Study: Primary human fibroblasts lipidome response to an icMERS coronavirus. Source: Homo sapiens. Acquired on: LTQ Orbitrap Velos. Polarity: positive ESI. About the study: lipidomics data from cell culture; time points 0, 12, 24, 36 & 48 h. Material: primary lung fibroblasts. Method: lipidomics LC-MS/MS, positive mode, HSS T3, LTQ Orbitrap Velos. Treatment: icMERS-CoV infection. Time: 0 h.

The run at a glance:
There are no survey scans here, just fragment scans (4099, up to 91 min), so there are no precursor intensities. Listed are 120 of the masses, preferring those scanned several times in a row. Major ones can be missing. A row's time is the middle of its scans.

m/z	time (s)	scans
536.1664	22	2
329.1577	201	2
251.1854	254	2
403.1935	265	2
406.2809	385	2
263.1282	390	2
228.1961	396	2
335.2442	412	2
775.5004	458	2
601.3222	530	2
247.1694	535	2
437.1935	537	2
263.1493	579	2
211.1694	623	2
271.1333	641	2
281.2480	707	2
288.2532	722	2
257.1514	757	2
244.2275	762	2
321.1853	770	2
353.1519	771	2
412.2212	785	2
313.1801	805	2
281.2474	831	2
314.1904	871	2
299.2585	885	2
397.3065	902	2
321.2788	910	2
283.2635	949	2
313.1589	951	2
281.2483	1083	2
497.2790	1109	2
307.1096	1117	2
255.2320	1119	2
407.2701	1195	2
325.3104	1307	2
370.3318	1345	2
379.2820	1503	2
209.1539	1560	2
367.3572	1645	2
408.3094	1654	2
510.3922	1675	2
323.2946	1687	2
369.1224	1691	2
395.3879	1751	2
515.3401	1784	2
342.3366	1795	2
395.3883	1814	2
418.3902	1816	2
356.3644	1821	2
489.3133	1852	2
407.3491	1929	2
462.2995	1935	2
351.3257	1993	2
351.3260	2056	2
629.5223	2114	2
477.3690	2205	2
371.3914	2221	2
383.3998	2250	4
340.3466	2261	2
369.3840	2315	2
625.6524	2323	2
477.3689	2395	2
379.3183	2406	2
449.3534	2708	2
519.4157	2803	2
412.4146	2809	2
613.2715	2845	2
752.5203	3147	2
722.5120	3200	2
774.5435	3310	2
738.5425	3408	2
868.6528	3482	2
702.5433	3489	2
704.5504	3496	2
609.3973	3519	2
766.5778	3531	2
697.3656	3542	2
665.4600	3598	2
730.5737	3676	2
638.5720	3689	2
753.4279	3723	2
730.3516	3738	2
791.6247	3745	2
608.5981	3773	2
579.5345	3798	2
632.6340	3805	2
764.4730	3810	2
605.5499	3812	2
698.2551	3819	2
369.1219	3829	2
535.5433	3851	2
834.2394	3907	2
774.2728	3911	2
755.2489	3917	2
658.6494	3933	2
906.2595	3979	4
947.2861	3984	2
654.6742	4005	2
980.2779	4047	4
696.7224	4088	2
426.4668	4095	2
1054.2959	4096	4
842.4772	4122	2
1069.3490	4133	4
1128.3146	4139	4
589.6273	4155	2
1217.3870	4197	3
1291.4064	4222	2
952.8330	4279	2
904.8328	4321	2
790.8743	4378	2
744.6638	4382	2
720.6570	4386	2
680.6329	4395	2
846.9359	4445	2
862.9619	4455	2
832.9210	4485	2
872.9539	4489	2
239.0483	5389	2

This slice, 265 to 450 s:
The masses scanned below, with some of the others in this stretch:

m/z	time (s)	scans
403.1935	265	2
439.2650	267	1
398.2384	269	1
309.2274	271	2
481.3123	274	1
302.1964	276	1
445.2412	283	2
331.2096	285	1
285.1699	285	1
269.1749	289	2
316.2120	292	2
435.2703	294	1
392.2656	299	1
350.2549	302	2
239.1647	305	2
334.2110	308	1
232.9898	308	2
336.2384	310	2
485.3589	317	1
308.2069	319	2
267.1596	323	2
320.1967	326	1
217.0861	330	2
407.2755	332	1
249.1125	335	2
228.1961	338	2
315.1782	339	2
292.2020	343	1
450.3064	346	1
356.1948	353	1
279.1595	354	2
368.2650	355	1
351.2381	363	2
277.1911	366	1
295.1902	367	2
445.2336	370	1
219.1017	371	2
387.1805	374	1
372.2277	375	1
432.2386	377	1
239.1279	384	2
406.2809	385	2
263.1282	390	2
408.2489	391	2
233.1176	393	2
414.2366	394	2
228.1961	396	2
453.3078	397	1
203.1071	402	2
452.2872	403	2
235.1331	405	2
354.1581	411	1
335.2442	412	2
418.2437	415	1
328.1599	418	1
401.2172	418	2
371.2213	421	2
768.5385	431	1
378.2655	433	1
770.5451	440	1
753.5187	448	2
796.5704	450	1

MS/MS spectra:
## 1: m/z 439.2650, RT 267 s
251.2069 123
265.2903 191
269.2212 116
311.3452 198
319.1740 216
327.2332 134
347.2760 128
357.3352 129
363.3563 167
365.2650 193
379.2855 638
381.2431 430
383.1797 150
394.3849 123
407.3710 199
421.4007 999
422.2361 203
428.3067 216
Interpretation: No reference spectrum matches. Formula: undetermined. Mass differences fit C2H2O3 to 365.2650.

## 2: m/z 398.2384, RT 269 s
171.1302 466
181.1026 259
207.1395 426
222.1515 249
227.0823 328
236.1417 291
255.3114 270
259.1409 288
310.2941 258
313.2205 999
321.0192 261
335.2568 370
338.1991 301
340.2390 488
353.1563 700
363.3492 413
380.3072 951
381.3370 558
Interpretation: Best ion formula, uncertain: C17H36NO9+. Another ion of the same compound would help confirm this. Some main peaks are unassigned, so the spectrum may be mixed.

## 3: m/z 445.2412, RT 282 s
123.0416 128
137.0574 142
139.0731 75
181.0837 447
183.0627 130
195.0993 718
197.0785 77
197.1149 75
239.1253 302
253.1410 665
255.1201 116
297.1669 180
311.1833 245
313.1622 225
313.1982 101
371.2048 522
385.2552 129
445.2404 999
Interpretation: Best ion formula, uncertain: C20H38NaO9+.
Fragment ions: 123.0416 C5H8NaO2+; 137.0574 C6H10NaO2+; 139.0731 C6H12NaO2+; 181.0837 C8H14NaO3+; 183.0627 C7H12NaO4+; 195.0993 C9H16NaO3+; 197.0785 C8H14NaO4+; 197.1149 C9H18NaO3+; 239.1253 C11H20NaO4+; 253.1410 C12H22NaO4+; 255.1201 C11H20NaO5+; 297.1669 C14H26NaO5+; 311.1833 C15H28NaO5+; 313.1622 C14H26NaO6+; 313.1982 C15H30NaO5+; 445.2404 C20H38NaO9+ precursor

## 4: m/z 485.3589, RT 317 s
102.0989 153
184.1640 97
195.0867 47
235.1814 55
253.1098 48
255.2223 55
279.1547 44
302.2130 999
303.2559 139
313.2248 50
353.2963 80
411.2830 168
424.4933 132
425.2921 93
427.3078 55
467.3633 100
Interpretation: Composition C26H49N2O6+; not identified further. This scan alone may not settle the call. Some main peaks are unassigned, so the spectrum may be mixed.

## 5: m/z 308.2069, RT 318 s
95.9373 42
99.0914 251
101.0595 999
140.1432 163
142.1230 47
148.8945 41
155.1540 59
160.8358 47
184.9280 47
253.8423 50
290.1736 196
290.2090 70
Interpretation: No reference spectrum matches. Tentative formulas, best first: C14H30NO6+, score 0.61. Low-mass fragments fit 140.1432 C9H18N+.

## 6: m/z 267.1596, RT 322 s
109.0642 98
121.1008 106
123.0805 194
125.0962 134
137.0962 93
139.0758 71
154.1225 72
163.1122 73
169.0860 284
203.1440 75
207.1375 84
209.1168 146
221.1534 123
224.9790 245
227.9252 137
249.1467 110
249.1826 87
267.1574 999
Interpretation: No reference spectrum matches. Formula: undetermined. Mass differences fit CH2O2 to 221.1534, C2H4O2 to 207.1375, CH2O2 + H2O to 203.1440, C6H10O4 to 121.1008. Low-mass fragments fit 163.1122 C11H15O+, 139.0758 C8H11O2+, 137.0962 C9H13O+, 125.0962 C8H13O+, 123.0805 C8H11O+, 121.1008 C9H13+.

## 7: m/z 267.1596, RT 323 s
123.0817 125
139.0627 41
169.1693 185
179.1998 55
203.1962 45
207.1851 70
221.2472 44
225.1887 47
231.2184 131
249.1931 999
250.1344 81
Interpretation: Composition C15H23O4+; not identified further. This scan alone may not settle the call. Some main peaks are unassigned, so the spectrum may be mixed.

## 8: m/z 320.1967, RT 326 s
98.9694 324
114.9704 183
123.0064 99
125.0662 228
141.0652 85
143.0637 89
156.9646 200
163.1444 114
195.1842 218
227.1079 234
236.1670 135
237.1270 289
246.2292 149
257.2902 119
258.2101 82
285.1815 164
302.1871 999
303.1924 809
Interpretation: Best ion formula, uncertain: C17H26N3O3+.

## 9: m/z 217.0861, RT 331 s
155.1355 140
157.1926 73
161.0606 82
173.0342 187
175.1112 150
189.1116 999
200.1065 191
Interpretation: Composition C13H13O3+; not identified further. This scan alone may not settle the call. Some main peaks are unassigned, so the spectrum may be mixed.

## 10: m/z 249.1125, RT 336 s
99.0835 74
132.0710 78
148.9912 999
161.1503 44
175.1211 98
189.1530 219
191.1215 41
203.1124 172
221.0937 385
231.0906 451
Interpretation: Composition C14H17O4+; not identified further. This scan alone may not settle the call. Some main peaks are unassigned, so the spectrum may be mixed.

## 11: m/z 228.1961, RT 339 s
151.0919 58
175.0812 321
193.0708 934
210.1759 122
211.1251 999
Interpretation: Composition C13H26NO2+; not identified further. This scan alone may not settle the call. Some main peaks are unassigned, so the spectrum may be mixed.

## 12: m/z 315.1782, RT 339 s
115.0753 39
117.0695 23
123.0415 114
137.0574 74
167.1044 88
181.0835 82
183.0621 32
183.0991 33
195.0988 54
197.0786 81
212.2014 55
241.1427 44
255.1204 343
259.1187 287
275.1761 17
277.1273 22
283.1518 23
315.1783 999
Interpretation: Best ion formula, uncertain: C14H28NaO6+.
Fragment ions: 115.0753 C6H11O2+; 117.0695 C9H9+; 123.0415 C5H8NaO2+; 137.0574 C6H10NaO2+; 167.1044 C8H16NaO2+; 181.0835 C8H14NaO3+; 183.0621 C7H12NaO4+; 183.0991 C8H16NaO3+; 195.0988 C9H16NaO3+; 197.0786 C8H14NaO4+; 241.1427 C13H21O4+; 255.1204 C11H20NaO5+; 283.1518 C13H24NaO5+; 315.1783 C14H28NaO6+ precursor

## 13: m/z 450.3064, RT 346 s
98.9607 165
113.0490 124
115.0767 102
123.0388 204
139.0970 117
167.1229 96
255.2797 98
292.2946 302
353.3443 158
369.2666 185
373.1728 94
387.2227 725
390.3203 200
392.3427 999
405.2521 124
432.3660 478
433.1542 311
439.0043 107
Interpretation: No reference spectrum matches. Formula: undetermined. Low-mass fragments fit 139.0970 C6H11N4+.

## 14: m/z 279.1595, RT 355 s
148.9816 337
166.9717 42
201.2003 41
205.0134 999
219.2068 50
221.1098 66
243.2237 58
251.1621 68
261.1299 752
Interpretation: Composition C16H23O4+; not identified further. This scan alone may not settle the call. Some main peaks are unassigned, so the spectrum may be mixed.

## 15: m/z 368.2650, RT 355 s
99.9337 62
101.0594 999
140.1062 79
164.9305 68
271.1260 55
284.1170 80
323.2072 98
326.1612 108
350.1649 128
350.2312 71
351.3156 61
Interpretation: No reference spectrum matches. Tentative formulas, best first: C17H38NO7+, score 0.39.

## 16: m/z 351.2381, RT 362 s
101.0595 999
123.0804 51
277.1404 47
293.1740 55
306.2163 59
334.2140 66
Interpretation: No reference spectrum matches. Tentative formulas, best first: C18H31N4O3+, score 0.67; C17H35O7+, score 0.32. If right, neutral C18H30N4O3, [M+H]+. Assuming C18H31N4O3+: fragments: 334.2140 C18H28N3O3+, 306.2163 C17H28N3O2+, 123.0804 C8H11O+, 101.0595 C5H9O2+.

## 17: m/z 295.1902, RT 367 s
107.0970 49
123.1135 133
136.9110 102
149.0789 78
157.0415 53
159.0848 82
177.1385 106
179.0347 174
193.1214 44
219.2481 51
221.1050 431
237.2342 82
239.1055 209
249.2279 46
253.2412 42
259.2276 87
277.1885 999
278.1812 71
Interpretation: Composition C17H27O4+; not identified further. This scan alone may not settle the call. Some main peaks are unassigned, so the spectrum may be mixed.

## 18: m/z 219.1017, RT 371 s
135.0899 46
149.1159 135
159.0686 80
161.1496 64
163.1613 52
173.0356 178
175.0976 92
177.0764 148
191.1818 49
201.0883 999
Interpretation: Composition C13H15O3+; not identified further. This scan alone may not settle the call.

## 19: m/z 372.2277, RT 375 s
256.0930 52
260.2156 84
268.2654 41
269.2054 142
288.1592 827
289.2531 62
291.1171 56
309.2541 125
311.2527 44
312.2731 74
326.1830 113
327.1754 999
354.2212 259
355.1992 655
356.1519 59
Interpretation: Best ion formula, uncertain: C21H30N3O3+.

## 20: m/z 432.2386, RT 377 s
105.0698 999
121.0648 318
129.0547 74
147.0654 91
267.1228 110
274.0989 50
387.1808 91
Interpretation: Best ion formula, uncertain: C24H34NO6+.
Fragment ions: 105.0698 C8H9+; 121.0648 C8H9O+; 129.0547 C6H9O3+; 147.0654 C6H11O4+; 267.1228 C14H19O5+; 387.1808 C22H27O6+

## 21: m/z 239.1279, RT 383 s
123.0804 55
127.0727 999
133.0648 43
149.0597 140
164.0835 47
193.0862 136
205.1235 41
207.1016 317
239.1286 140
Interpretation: Best ion formula, uncertain: C13H19O4+.

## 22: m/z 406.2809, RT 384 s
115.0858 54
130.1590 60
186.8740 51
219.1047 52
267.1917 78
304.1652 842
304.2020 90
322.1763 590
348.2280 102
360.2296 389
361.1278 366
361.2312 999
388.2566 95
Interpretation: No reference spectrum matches. Formula: undetermined. Low-mass fragments fit 130.1590 C8H20N+, 115.0858 C5H11N2O+.

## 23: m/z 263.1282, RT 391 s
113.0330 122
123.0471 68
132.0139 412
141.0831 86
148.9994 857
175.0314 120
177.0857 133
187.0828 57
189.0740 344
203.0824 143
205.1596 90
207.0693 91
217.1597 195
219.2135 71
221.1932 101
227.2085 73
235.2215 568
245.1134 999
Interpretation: Best ion formula, uncertain: C15H19O4+. Some main peaks are unassigned, so the spectrum may be mixed.

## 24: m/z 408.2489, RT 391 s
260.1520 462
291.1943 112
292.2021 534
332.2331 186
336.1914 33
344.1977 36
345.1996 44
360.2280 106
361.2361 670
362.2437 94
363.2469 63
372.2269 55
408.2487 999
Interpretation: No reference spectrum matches. Tentative formulas, best first: C21H34N3O5+, score 0.87. If right, neutral C21H33N3O5, [M+H]+. Assuming C21H34N3O5+: assigned product ions: 372.2269 C21H30N3O3+, 362.2437 C20H32N3O3+, 360.2280 C20H30N3O3+, 344.1977 C19H26N3O3+, 336.1914 C17H26N3O4+, 332.2331 C19H30N3O2+, 292.2021 C16H26N3O2+. Mass differences fit CH2O2 to 362.2437.

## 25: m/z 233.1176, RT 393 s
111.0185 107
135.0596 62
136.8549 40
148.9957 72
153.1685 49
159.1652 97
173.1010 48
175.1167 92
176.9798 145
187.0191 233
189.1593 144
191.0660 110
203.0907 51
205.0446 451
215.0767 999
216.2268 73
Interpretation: Composition C14H17O3+; not identified further. This scan alone may not settle the call. Some main peaks are unassigned, so the spectrum may be mixed.

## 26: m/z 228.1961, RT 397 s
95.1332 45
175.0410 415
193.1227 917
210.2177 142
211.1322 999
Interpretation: Best ion formula, uncertain: C13H26NO2+. Some main peaks are unassigned, so the spectrum may be mixed.

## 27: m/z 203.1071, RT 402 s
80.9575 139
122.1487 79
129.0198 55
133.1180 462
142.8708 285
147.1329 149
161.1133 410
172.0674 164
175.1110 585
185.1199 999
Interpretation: Best ion formula, uncertain: C13H15O2+. Another ion of the same compound would help confirm this. Some main peaks are unassigned, so the spectrum may be mixed.

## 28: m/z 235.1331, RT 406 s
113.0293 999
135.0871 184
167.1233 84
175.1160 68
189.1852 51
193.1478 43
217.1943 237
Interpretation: Composition C14H19O3+; not identified further. This scan alone may not settle the call. Some main peaks are unassigned, so the spectrum may be mixed.

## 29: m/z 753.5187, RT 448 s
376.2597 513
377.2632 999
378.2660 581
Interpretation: Possibly a dimer of the ion at 377.2632. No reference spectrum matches. Tentative formulas, best first: C41H74N2O8P+, score 0.12.

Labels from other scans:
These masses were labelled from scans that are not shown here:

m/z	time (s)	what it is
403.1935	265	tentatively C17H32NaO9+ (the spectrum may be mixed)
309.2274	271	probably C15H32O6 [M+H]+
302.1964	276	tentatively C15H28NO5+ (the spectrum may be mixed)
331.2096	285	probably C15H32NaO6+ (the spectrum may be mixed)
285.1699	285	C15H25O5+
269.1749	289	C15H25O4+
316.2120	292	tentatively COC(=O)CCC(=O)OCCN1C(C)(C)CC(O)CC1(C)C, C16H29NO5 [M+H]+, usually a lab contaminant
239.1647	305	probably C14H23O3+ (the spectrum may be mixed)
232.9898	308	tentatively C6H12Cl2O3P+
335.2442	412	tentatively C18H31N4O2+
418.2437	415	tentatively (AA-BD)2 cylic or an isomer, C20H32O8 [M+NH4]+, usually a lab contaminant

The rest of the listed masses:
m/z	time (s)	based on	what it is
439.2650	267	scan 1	not assigned
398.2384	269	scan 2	tentatively C17H36NO9+ (the spectrum may be mixed)
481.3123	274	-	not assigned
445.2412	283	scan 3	tentatively C20H38NaO9+
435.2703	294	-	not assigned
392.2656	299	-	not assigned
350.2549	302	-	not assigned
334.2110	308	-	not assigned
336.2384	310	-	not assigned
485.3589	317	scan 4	probably C26H49N2O6+ (the spectrum may be mixed)
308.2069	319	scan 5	not assigned
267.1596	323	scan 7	probably C15H23O4+ (the spectrum may be mixed)
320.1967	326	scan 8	tentatively C17H26N3O3+
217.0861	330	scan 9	probably C13H13O3+ (the spectrum may be mixed)
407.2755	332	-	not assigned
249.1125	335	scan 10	probably C14H17O4+ (the spectrum may be mixed)
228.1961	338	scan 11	probably C13H26NO2+ (the spectrum may be mixed)
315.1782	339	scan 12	tentatively C14H28NaO6+
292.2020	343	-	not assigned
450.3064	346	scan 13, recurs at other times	not assigned (perhaps background, or a peak's tail)
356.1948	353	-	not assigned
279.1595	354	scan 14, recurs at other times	probably C16H23O4+ (the spectrum may be mixed) (perhaps background, or a peak's tail)
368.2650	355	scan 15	not assigned
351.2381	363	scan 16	not assigned
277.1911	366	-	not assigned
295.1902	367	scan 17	probably C17H27O4+ (the spectrum may be mixed)
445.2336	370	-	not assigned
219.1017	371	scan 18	probably C13H15O3+
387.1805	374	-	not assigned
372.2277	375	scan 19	tentatively C21H30N3O3+
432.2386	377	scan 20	tentatively C24H34NO6+
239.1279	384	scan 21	tentatively C13H19O4+
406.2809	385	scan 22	not assigned
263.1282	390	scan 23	tentatively C15H19O4+ (the spectrum may be mixed)
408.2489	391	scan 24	not assigned
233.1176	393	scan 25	probably C14H17O3+ (the spectrum may be mixed)
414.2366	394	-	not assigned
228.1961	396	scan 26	tentatively C13H26NO2+ (the spectrum may be mixed)
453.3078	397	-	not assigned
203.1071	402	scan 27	tentatively C13H15O2+ (the spectrum may be mixed)
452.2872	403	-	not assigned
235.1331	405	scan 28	probably C14H19O3+ (the spectrum may be mixed)
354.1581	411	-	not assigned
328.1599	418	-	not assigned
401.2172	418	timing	probably [M+H]+ of the molecule that gives 418.2437 (tentatively (AA-BD)2 cylic or an isomer), usually a lab contaminant
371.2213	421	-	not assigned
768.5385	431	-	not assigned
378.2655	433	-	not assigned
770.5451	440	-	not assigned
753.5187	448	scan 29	not assigned
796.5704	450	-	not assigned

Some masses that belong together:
- At 415 s, 2 masses probably come from one molecule, tentatively (AA-BD)2 cylic or an isomer (C20H32O8), usually a lab contaminant: 418.2437 [M+NH4]+ and 401.2172 [M+H]+.